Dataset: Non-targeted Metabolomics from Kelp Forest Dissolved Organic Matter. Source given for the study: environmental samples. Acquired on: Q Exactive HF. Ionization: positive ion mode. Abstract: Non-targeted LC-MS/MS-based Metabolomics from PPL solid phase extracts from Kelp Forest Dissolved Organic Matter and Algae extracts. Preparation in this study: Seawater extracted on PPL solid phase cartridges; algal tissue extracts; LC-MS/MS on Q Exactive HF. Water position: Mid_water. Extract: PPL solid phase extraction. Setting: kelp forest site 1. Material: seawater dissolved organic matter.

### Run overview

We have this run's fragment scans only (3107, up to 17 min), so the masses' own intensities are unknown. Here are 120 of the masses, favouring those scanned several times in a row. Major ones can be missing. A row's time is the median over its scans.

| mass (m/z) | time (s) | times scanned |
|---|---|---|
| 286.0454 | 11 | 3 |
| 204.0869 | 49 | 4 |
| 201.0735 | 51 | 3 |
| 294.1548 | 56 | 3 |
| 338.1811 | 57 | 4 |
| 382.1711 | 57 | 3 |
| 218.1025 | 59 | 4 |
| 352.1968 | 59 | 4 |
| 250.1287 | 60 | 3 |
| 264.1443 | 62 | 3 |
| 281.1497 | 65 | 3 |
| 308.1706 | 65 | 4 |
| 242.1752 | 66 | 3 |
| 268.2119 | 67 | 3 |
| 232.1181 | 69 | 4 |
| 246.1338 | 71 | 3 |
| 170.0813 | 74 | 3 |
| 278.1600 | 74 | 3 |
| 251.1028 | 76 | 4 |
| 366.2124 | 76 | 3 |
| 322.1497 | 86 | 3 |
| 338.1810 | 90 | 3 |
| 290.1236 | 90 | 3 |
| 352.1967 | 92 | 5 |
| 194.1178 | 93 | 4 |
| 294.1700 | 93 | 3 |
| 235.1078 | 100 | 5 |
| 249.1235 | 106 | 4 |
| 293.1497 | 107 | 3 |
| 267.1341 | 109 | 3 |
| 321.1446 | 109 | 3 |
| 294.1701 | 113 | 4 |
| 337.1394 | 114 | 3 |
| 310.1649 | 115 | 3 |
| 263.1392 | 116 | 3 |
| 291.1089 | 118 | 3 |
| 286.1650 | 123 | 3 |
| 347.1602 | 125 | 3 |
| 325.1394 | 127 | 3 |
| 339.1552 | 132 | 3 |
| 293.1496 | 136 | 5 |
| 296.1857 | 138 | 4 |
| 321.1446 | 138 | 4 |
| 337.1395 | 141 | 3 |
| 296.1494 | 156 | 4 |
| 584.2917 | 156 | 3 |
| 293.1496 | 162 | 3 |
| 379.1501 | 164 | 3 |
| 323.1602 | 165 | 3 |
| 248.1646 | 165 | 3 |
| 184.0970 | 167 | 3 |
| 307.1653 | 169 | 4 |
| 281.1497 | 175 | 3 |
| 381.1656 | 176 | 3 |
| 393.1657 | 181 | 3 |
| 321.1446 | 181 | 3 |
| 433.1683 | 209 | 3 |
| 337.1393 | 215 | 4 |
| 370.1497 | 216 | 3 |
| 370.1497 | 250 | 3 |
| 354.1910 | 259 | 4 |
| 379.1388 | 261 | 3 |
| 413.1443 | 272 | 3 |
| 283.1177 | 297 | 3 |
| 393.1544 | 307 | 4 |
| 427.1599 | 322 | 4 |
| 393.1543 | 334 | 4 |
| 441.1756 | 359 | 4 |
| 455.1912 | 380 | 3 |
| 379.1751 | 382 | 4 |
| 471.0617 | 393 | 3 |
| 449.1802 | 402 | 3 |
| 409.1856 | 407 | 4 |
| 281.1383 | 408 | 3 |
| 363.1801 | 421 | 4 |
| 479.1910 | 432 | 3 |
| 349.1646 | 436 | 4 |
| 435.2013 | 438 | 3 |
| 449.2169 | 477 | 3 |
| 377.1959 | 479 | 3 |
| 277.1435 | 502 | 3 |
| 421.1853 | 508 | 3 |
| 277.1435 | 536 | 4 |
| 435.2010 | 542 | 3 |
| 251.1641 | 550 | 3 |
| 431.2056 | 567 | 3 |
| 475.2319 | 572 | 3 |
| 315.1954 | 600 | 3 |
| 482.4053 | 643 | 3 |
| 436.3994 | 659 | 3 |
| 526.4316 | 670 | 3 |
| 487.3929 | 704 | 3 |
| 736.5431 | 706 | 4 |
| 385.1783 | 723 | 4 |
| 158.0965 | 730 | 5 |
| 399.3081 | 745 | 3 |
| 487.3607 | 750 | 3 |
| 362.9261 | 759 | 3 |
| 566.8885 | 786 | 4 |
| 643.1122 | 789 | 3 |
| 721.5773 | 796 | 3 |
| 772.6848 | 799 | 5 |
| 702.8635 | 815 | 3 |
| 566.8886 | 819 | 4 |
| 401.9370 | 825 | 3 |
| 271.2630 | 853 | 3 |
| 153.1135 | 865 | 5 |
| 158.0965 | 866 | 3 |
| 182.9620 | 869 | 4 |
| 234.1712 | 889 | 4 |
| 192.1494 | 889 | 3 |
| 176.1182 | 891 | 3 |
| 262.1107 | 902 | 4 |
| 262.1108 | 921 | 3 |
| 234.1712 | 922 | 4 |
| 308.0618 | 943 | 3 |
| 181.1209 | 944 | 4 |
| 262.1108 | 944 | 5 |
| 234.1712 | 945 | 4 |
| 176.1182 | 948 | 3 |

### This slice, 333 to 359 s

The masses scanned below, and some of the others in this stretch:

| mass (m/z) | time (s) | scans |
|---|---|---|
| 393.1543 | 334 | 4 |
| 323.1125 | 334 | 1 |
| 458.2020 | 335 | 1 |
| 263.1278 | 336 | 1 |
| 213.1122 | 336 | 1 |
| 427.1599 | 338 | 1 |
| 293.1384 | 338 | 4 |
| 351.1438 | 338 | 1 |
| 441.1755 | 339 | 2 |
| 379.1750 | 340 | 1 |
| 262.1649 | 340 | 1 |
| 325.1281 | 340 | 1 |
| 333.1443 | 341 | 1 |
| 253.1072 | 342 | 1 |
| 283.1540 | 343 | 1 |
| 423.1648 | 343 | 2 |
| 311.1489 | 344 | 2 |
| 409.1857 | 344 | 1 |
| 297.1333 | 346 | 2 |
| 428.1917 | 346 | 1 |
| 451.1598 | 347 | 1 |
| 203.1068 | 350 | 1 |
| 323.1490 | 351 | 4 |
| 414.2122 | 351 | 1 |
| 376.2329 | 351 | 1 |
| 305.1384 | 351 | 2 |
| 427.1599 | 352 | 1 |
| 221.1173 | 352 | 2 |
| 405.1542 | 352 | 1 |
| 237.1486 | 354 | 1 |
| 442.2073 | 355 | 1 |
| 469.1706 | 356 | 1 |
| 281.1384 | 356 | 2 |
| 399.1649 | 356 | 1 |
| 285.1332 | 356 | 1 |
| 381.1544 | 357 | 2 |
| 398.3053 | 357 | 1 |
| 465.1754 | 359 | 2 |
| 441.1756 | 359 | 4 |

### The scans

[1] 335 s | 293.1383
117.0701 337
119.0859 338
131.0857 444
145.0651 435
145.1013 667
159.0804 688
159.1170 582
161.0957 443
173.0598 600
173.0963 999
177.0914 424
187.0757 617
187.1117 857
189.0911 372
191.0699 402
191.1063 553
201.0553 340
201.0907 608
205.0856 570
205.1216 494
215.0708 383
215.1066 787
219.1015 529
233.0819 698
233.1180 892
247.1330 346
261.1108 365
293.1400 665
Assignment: Composition C16H21O5+; not identified further. Estimated probability 1.00.
Assigned peaks:
  117.0701 = C9H9+
  119.0859 = C9H11+
  131.0857 = C10H11+
  145.0651 = C10H9O+
  145.1013 = C11H13+
  159.0804 = C11H11O+
  159.1170 = C12H15+
  161.0957 = C11H13O+
  173.0598 = C11H9O2+
  173.0963 = C12H13O+
  177.0914 = C11H13O2+
  187.0757 = C12H11O2+
  187.1117 = C13H15O+
  189.0911 = C12H13O2+
  191.0699 = C11H11O3+
  191.1063 = C12H15O2+
  201.0907 = C13H13O2+
  205.0856 = C12H13O3+
  215.0708 = C13H11O3+
  215.1066 = C14H15O2+
  219.1015 = C13H15O3+
  233.0819 = C13H13O4+
  233.1180 = C14H17O3+
  247.1330 = C15H19O3+
  293.1400 = precursor

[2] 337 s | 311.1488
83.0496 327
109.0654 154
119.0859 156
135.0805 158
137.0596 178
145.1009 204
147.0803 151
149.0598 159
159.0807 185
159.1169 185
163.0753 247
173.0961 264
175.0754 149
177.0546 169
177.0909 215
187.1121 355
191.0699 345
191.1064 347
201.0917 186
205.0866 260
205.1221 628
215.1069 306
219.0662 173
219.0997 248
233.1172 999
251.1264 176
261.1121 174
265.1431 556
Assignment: C16H23O6+; most likely C16H22O6 as [M+H]+. No structure assigned. Estimated probability 0.93.
Assigned peaks:
  83.0496 = C5H7O+
  109.0654 = C7H9O+
  119.0859 = C9H11+
  135.0805 = C9H11O+
  137.0596 = C8H9O2+
  145.1009 = C11H13+
  147.0803 = C10H11O+
  149.0598 = C9H9O2+
  159.0807 = C11H11O+
  159.1169 = C12H15+
  163.0753 = C10H11O2+
  173.0961 = C12H13O+
  175.0754 = C11H11O2+
  177.0546 = C10H9O3+
  177.0909 = C11H13O2+
  187.1121 = C13H15O+
  191.0699 = C11H11O3+
  191.1064 = C12H15O2+
  201.0917 = C13H13O2+
  205.0866 = C12H13O3+
  205.1221 = C13H17O2+
  215.1069 = C14H15O2+
  233.1172 = C14H17O3+
  261.1121 = C15H17O4+
  265.1431 = C15H21O4+

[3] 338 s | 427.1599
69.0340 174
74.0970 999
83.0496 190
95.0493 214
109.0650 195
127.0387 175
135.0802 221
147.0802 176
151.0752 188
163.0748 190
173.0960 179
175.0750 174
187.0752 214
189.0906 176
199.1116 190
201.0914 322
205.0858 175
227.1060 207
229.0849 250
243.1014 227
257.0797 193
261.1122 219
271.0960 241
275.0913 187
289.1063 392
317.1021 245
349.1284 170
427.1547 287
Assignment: Ion formula probably C20H27O10+. Estimated probability 0.59.
Assigned peaks:
  69.0340 = C4H5O+
  83.0496 = C5H7O+
  95.0493 = C6H7O+
  109.0650 = C7H9O+
  127.0387 = C6H7O3+
  135.0802 = C9H11O+
  147.0802 = C10H11O+
  151.0752 = C9H11O2+
  163.0748 = C10H11O2+
  173.0960 = C12H13O+
  175.0750 = C11H11O2+
  187.0752 = C12H11O2+
  189.0906 = C12H13O2+
  199.1116 = C14H15O+
  201.0914 = C13H13O2+
  205.0858 = C12H13O3+
  243.1014 = C15H15O3+
  261.1122 = C15H17O4+
  275.0913 = C15H15O5+
  317.1021 = C17H17O6+
  349.1284 = C18H21O7+

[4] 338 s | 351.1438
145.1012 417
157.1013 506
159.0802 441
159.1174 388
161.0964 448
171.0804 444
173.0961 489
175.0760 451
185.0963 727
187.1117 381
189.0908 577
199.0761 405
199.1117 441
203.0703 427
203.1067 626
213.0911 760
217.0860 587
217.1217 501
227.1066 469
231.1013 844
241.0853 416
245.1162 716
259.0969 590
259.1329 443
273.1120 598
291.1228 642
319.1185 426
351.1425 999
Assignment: C18H23O7+; most likely C18H22O7 as [M+H]+. No structure assigned. Estimated probability 0.87.
Assigned peaks:
  145.1012 = C11H13+
  157.1013 = C12H13+
  159.0802 = C11H11O+
  159.1174 = C12H15+
  161.0964 = C11H13O+
  171.0804 = C12H11O+
  173.0961 = C12H13O+
  175.0760 = C11H11O2+
  185.0963 = C13H13O+
  187.1117 = C13H15O+
  189.0908 = C12H13O2+
  199.0761 = C13H11O2+
  199.1117 = C14H15O+
  203.0703 = C12H11O3+
  203.1067 = C13H15O2+
  213.0911 = C14H13O2+
  217.0860 = C13H13O3+
  217.1217 = C14H17O2+
  227.1066 = C15H15O2+
  231.1013 = C14H15O3+
  241.0853 = C15H13O3+
  259.0969 = C15H15O4+
  259.1329 = C16H19O3+
  273.1120 = C16H17O4+
  291.1228 = C16H19O5+
  319.1185 = C17H19O6+
  351.1425 = precursor

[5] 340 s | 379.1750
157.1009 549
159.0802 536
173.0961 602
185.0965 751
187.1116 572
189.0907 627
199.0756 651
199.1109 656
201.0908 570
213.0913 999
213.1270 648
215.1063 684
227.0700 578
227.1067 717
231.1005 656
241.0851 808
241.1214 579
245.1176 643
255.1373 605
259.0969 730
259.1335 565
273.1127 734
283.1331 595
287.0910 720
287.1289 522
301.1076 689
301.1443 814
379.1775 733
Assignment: C20H27O7+; most likely C20H26O7 as [M+H]+. No structure assigned. Estimated probability 0.89.
Assigned peaks:
  157.1009 = C12H13+
  159.0802 = C11H11O+
  173.0961 = C12H13O+
  185.0965 = C13H13O+
  187.1116 = C13H15O+
  189.0907 = C12H13O2+
  199.0756 = C13H11O2+
  201.0908 = C13H13O2+
  213.0913 = C14H13O2+
  213.1270 = C15H17O+
  215.1063 = C14H15O2+
  227.1067 = C15H15O2+
  245.1176 = C15H17O3+
  259.0969 = C15H15O4+
  259.1335 = C16H19O3+
  273.1127 = C16H17O4+
  283.1331 = C18H19O3+
  287.1289 = C17H19O4+
  301.1076 = C17H17O5+
  301.1443 = C18H21O4+
  379.1775 = precursor
Structure candidates for C20H26O7 [M+H]+, most likely first:
  8% Triptriolide, CC(C)C1(O)C(O)C2OC23C2(C)CCC4=C(COC4=O)C2CC2OC23C1O
  7% COC1C2OC(=O)C(C2C(C)C)C2C3OC3C3(CC(C(C)=O)C(=O)O3)C12C (in silico)
  5% Abybetaomicin L, COC1C2C(O)C3OC45C(=C(O)C(C)CC(C)C(=O)C14)C(=O)OC25CC3C
  80% not listed

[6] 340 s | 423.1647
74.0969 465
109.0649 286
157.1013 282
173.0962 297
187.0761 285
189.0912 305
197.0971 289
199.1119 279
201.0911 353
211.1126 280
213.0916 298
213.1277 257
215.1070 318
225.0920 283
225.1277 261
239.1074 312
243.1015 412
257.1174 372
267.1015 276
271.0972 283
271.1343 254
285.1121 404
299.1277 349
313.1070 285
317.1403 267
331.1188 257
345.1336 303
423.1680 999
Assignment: Ion formula probably C21H27O9+. Estimated probability 0.90.
Assigned peaks:
  109.0649 = C7H9O+
  157.1013 = C12H13+
  173.0962 = C12H13O+
  187.0761 = C12H11O2+
  189.0912 = C12H13O2+
  197.0971 = C14H13O+
  199.1119 = C14H15O+
  201.0911 = C13H13O2+
  211.1126 = C15H15O+
  213.0916 = C14H13O2+
  213.1277 = C15H17O+
  215.1070 = C14H15O2+
  225.0920 = C15H13O2+
  225.1277 = C16H17O+
  239.1074 = C16H15O2+
  243.1015 = C15H15O3+
  257.1174 = C16H17O3+
  271.0972 = C16H15O4+
  271.1343 = C17H19O3+
  285.1121 = C17H17O4+
  299.1277 = C18H19O4+
  313.1070 = C18H17O5+
  331.1188 = C18H19O6+
  345.1336 = C19H21O6+
  423.1680 = precursor

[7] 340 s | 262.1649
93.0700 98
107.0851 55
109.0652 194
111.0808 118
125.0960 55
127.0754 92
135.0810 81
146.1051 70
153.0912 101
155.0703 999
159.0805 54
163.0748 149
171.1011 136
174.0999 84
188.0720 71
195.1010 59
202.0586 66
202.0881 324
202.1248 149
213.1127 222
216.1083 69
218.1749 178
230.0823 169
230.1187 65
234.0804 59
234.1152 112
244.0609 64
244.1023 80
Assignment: Ion formula probably C12H24NO5+. This spectrum alone may not be enough to confirm it.

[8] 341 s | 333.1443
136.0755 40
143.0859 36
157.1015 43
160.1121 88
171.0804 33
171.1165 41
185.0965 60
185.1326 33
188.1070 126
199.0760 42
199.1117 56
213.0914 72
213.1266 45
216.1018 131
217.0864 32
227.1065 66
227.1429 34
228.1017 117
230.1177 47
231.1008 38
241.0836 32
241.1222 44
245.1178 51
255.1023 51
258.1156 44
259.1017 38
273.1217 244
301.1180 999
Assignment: C17H21N2O5+; most likely C17H20N2O5 as [M+H]+. No structure assigned. Estimated probability 0.81.
Assigned peaks:
  157.1015 = C12H13+
  160.1121 = C11H14N+
  171.1165 = C13H15+
  185.0965 = C13H13O+
  188.1070 = C12H14NO+
  199.0760 = C13H11O2+
  199.1117 = C14H15O+
  213.0914 = C14H13O2+
  216.1018 = C13H14NO2+
  227.1065 = C15H15O2+
  228.1017 = C14H14NO2+
  230.1177 = C14H16NO2+
  241.1222 = C16H17O2+
  245.1178 = C15H17O3+
  255.1023 = C16H15O3+
  301.1180 = C16H17N2O4+

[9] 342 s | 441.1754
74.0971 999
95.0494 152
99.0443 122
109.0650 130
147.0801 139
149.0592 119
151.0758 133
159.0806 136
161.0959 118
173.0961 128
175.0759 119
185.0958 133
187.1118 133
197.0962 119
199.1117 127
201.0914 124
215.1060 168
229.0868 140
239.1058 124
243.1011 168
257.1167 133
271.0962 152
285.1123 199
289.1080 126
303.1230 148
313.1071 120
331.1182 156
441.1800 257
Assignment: Ion formula probably C21H29O10+. Estimated probability 0.59.
Assigned peaks:
  95.0494 = C6H7O+
  99.0443 = C5H7O2+
  109.0650 = C7H9O+
  147.0801 = C10H11O+
  149.0592 = C9H9O2+
  151.0758 = C9H11O2+
  159.0806 = C11H11O+
  161.0959 = C11H13O+
  173.0961 = C12H13O+
  175.0759 = C11H11O2+
  185.0958 = C13H13O+
  187.1118 = C13H15O+
  197.0962 = C14H13O+
  199.1117 = C14H15O+
  201.0914 = C13H13O2+
  229.0868 = C14H13O3+
  243.1011 = C15H15O3+
  257.1167 = C16H17O3+
  289.1080 = C16H17O5+
  303.1230 = C17H19O5+
  313.1071 = C18H17O5+
  331.1182 = C18H19O6+
  441.1800 = precursor

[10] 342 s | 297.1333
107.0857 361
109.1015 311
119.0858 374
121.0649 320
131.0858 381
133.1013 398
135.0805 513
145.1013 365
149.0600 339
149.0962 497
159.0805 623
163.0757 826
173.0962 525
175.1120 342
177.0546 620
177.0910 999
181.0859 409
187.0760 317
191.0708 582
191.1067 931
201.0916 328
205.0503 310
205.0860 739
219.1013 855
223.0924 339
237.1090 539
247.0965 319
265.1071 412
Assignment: C15H21O6+; most likely C15H20O6 as [M+H]+. No structure assigned. Estimated probability 0.77.
Assigned peaks:
  107.0857 = C8H11+
  109.1015 = C8H13+
  119.0858 = C9H11+
  121.0649 = C8H9O+
  131.0858 = C10H11+
  133.1013 = C10H13+
  135.0805 = C9H11O+
  145.1013 = C11H13+
  149.0600 = C9H9O2+
  149.0962 = C10H13O+
  159.0805 = C11H11O+
  163.0757 = C10H11O2+
  173.0962 = C12H13O+
  175.1120 = C12H15O+
  177.0546 = C10H9O3+
  177.0910 = C11H13O2+
  181.0859 = C10H13O3+
  187.0760 = C12H11O2+
  191.0708 = C11H11O3+
  191.1067 = C12H15O2+
  201.0916 = C13H13O2+
  205.0860 = C12H13O3+
  219.1013 = C13H15O3+
  247.0965 = C14H15O4+
  265.1071 = C14H17O5+

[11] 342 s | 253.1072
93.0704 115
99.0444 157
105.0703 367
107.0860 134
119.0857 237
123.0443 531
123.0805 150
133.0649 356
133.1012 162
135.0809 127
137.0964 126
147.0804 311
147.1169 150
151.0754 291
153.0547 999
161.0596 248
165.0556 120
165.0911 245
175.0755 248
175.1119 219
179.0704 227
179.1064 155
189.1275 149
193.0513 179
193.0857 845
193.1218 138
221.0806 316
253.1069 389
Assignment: Composition C13H17O5+; not identified further. Estimated probability 1.00.
Assigned peaks:
  93.0704 = C7H9+
  99.0444 = C5H7O2+
  105.0703 = C8H9+
  107.0860 = C8H11+
  119.0857 = C9H11+
  123.0443 = C7H7O2+
  123.0805 = C8H11O+
  133.0649 = C9H9O+
  133.1012 = C10H13+
  135.0809 = C9H11O+
  137.0964 = C9H13O+
  147.0804 = C10H11O+
  147.1169 = C11H15+
  151.0754 = C9H11O2+
  153.0547 = C8H9O3+
  161.0596 = C10H9O2+
  165.0556 = C9H9O3+
  165.0911 = C10H13O2+
  175.0755 = C11H11O2+
  175.1119 = C12H15O+
  179.0704 = C10H11O3+
  179.1064 = C11H15O2+
  193.0857 = C11H13O3+
  221.0806 = C12H13O4+
  253.1069 = precursor

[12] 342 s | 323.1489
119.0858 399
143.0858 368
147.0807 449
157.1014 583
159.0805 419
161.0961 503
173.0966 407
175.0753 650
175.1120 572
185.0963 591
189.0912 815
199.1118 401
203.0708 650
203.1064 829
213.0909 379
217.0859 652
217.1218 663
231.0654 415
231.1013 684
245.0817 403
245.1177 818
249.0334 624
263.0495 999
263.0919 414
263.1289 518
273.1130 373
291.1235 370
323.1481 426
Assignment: C17H23O6+; most likely C17H22O6 as [M+H]+. No structure assigned. Estimated probability 0.91.
Assigned peaks:
  119.0858 = C9H11+
  143.0858 = C11H11+
  147.0807 = C10H11O+
  157.1014 = C12H13+
  159.0805 = C11H11O+
  161.0961 = C11H13O+
  173.0966 = C12H13O+
  175.0753 = C11H11O2+
  175.1120 = C12H15O+
  185.0963 = C13H13O+
  189.0912 = C12H13O2+
  199.1118 = C14H15O+
  203.0708 = C12H11O3+
  203.1064 = C13H15O2+
  213.0909 = C14H13O2+
  217.0859 = C13H13O3+
  217.1218 = C14H17O2+
  231.1013 = C14H15O3+
  245.0817 = C14H13O4+
  245.1177 = C15H17O3+
  263.0919 = C14H15O5+
  263.1289 = C15H19O4+
  273.1130 = C16H17O4+
  291.1235 = C16H19O5+
  323.1481 = precursor

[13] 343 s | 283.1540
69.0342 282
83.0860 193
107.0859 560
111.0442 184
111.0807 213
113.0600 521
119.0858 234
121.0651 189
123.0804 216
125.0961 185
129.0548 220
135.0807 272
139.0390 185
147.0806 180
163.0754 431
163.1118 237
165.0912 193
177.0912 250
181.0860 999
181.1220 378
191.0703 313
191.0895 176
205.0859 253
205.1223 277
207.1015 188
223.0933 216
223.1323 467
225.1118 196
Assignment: C15H23O5+; most likely C15H22O5 as [M+H]+. No structure assigned. Estimated probability 0.89.
Assigned peaks:
  69.0342 = C4H5O+
  83.0860 = C6H11+
  107.0859 = C8H11+
  111.0442 = C6H7O2+
  111.0807 = C7H11O+
  113.0600 = C6H9O2+
  119.0858 = C9H11+
  121.0651 = C8H9O+
  123.0804 = C8H11O+
  125.0961 = C8H13O+
  129.0548 = C6H9O3+
  135.0807 = C9H11O+
  139.0390 = C7H7O3+
  147.0806 = C10H11O+
  163.0754 = C10H11O2+
  163.1118 = C11H15O+
  165.0912 = C10H13O2+
  177.0912 = C11H13O2+
  181.0860 = C10H13O3+
  181.1220 = C11H17O2+
  205.0859 = C12H13O3+
  205.1223 = C13H17O2+
  207.1015 = C12H15O3+
  223.1323 = C13H19O3+
  225.1118 = C12H17O4+

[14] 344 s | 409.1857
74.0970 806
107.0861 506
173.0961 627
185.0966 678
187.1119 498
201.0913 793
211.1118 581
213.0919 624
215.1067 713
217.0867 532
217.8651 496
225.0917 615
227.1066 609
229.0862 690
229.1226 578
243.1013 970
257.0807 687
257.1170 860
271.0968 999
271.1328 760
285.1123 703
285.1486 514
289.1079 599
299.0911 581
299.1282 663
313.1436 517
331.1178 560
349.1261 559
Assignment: C21H29O8+; most likely C21H28O8 as [M+H]+. No structure assigned. Estimated probability 0.93.
Assigned peaks:
  107.0861 = C8H11+
  173.0961 = C12H13O+
  185.0966 = C13H13O+
  187.1119 = C13H15O+
  201.0913 = C13H13O2+
  211.1118 = C15H15O+
  213.0919 = C14H13O2+
  215.1067 = C14H15O2+
  217.0867 = C13H13O3+
  227.1066 = C15H15O2+
  229.0862 = C14H13O3+
  229.1226 = C15H17O2+
  243.1013 = C15H15O3+
  257.1170 = C16H17O3+
  271.1328 = C17H19O3+
  285.1486 = C18H21O3+
  289.1079 = C16H17O5+
  299.1282 = C18H19O4+
  313.1436 = C19H21O4+
  331.1178 = C18H19O6+

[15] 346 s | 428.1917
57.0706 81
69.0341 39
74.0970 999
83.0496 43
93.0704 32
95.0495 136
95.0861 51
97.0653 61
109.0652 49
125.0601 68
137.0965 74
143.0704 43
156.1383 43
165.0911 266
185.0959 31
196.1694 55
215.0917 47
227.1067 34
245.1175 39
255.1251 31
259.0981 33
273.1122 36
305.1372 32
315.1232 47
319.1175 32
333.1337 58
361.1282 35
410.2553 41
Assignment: Composition C20H30NO9+; not identified further. Estimated probability 1.00.
Assigned peaks:
  57.0706 = C4H9+
  83.0496 = C5H7O+
  95.0495 = C6H7O+
  95.0861 = C7H11+
  97.0653 = C6H9O+
  109.0652 = C7H9O+
  125.0601 = C7H9O2+
  137.0965 = C9H13O+
  143.0704 = C7H11O3+
  156.1383 = C9H18NO+
  165.0911 = C10H13O2+
  196.1694 = C12H22NO+
  215.0917 = C10H15O5+
  315.1232 = C18H19O5+
  333.1337 = C18H21O6+

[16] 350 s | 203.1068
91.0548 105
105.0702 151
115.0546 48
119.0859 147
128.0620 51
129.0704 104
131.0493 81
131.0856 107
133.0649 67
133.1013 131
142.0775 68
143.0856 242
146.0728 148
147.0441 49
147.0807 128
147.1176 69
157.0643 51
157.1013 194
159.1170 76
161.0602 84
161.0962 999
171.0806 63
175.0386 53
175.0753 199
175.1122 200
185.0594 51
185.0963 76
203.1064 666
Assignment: Composition C13H15O2+; not identified further. Estimated probability 1.00.
Assigned peaks:
  91.0548 = C7H7+
  105.0702 = C8H9+
  115.0546 = C9H7+
  119.0859 = C9H11+
  129.0704 = C10H9+
  131.0493 = C9H7O+
  131.0856 = C10H11+
  133.0649 = C9H9O+
  133.1013 = C10H13+
  143.0856 = C11H11+
  146.0728 = C10H10O+•
  147.0441 = C9H7O2+
  147.0807 = C10H11O+
  147.1176 = C11H15+
  157.0643 = C11H9O+
  157.1013 = C12H13+
  159.1170 = C12H15+
  161.0602 = C10H9O2+
  161.0962 = C11H13O+
  171.0806 = C12H11O+
  175.0753 = C11H11O2+
  175.1122 = C12H15O+
  185.0963 = C13H13O+
  203.1064 = precursor

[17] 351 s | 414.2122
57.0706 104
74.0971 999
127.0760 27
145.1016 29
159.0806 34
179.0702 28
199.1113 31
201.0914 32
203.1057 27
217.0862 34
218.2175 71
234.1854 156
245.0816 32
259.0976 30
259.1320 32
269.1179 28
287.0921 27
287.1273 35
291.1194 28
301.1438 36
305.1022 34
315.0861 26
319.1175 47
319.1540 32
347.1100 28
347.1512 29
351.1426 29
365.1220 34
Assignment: Ion formula probably C20H32NO8+. Estimated probability 0.81.
Assigned peaks:
  57.0706 = C4H9+
  74.0971 = C4H12N+
  234.1854 = C15H24NO+
  319.1175 = C17H19O6+

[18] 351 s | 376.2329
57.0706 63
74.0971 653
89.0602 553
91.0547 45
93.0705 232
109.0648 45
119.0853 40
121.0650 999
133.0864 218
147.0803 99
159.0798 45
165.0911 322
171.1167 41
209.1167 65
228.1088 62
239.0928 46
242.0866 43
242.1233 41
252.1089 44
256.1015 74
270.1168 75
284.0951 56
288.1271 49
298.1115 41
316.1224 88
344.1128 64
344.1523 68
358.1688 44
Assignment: Ion formula probably C18H34NO7+. A better scan would help confirm this. Estimated probability 0.85.
Assigned peaks:
  57.0706 = C4H9+
  89.0602 = C4H9O2+
  91.0547 = C7H7+
  93.0705 = C7H9+
  109.0648 = C7H9O+
  119.0853 = C9H11+
  121.0650 = C8H9O+
  133.0864 = C6H13O3+
  147.0803 = C10H11O+
  159.0798 = C11H11O+
  165.0911 = C10H13O2+
  171.1167 = C13H15+
  228.1088 = C7H18NO7+
  242.1233 = C8H20NO7+
  252.1089 = C9H18NO7+

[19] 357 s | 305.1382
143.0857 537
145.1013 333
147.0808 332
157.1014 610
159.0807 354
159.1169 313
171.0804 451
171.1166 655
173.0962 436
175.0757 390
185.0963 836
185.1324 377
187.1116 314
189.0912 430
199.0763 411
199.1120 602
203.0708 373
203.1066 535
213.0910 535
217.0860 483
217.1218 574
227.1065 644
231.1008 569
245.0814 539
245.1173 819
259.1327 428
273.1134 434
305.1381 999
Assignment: Composition C17H21O5+; not identified further. Estimated probability 1.00.
Assigned peaks:
  143.0857 = C11H11+
  145.1013 = C11H13+
  147.0808 = C10H11O+
  157.1014 = C12H13+
  159.0807 = C11H11O+
  159.1169 = C12H15+
  171.0804 = C12H11O+
  171.1166 = C13H15+
  173.0962 = C12H13O+
  175.0757 = C11H11O2+
  185.0963 = C13H13O+
  185.1324 = C14H17+
  187.1116 = C13H15O+
  189.0912 = C12H13O2+
  199.0763 = C13H11O2+
  199.1120 = C14H15O+
  203.0708 = C12H11O3+
  203.1066 = C13H15O2+
  213.0910 = C14H13O2+
  217.0860 = C13H13O3+
  217.1218 = C14H17O2+
  227.1065 = C15H15O2+
  245.0814 = C14H13O4+
  245.1173 = C15H17O3+
  259.1327 = C16H19O3+
  273.1134 = C16H17O4+
  305.1381 = precursor

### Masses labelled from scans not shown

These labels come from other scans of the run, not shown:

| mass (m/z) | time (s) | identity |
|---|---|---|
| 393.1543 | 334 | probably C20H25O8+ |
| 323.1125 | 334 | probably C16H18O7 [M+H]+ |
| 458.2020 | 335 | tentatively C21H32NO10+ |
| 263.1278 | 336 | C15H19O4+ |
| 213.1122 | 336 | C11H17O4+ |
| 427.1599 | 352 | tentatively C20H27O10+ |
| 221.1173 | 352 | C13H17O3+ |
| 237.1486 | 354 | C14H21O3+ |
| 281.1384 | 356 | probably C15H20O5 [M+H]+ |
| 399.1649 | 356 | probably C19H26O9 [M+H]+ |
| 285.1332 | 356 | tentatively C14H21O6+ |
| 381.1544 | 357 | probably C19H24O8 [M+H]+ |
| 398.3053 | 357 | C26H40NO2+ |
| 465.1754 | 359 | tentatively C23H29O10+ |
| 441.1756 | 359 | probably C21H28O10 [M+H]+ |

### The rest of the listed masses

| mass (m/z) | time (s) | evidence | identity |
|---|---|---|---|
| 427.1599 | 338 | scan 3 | tentatively C20H27O10+ |
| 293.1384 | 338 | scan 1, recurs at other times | C16H21O5+ (perhaps background, or a peak's tail) |
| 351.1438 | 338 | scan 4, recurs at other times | probably C18H22O7 [M+H]+ (perhaps background, or a peak's tail) |
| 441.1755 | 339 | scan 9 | tentatively C21H29O10+ |
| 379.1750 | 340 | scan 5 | probably C20H26O7 [M+H]+ |
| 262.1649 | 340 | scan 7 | tentatively C12H24NO5+ |
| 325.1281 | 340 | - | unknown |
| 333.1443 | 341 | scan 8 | probably C17H20N2O5 [M+H]+ |
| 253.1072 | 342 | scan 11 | C13H17O5+ |
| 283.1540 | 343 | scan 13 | probably C15H22O5 [M+H]+ |
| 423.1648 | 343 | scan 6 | tentatively C21H27O9+ |
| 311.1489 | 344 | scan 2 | probably C16H22O6 [M+H]+ |
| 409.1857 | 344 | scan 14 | probably C21H28O8 [M+H]+ |
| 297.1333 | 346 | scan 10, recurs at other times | probably C15H20O6 [M+H]+ (perhaps background, or a peak's tail) |
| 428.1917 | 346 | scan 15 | C20H30NO9+ |
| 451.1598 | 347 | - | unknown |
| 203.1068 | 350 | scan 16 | C13H15O2+ |
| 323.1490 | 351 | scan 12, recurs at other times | probably C17H22O6 [M+H]+ (perhaps background, or a peak's tail) |
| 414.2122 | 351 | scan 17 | tentatively C20H32NO8+ |
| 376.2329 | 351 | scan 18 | tentatively C18H34NO7+, in a PEG-type series, so probably a contaminant |
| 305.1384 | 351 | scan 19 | C17H21O5+ |
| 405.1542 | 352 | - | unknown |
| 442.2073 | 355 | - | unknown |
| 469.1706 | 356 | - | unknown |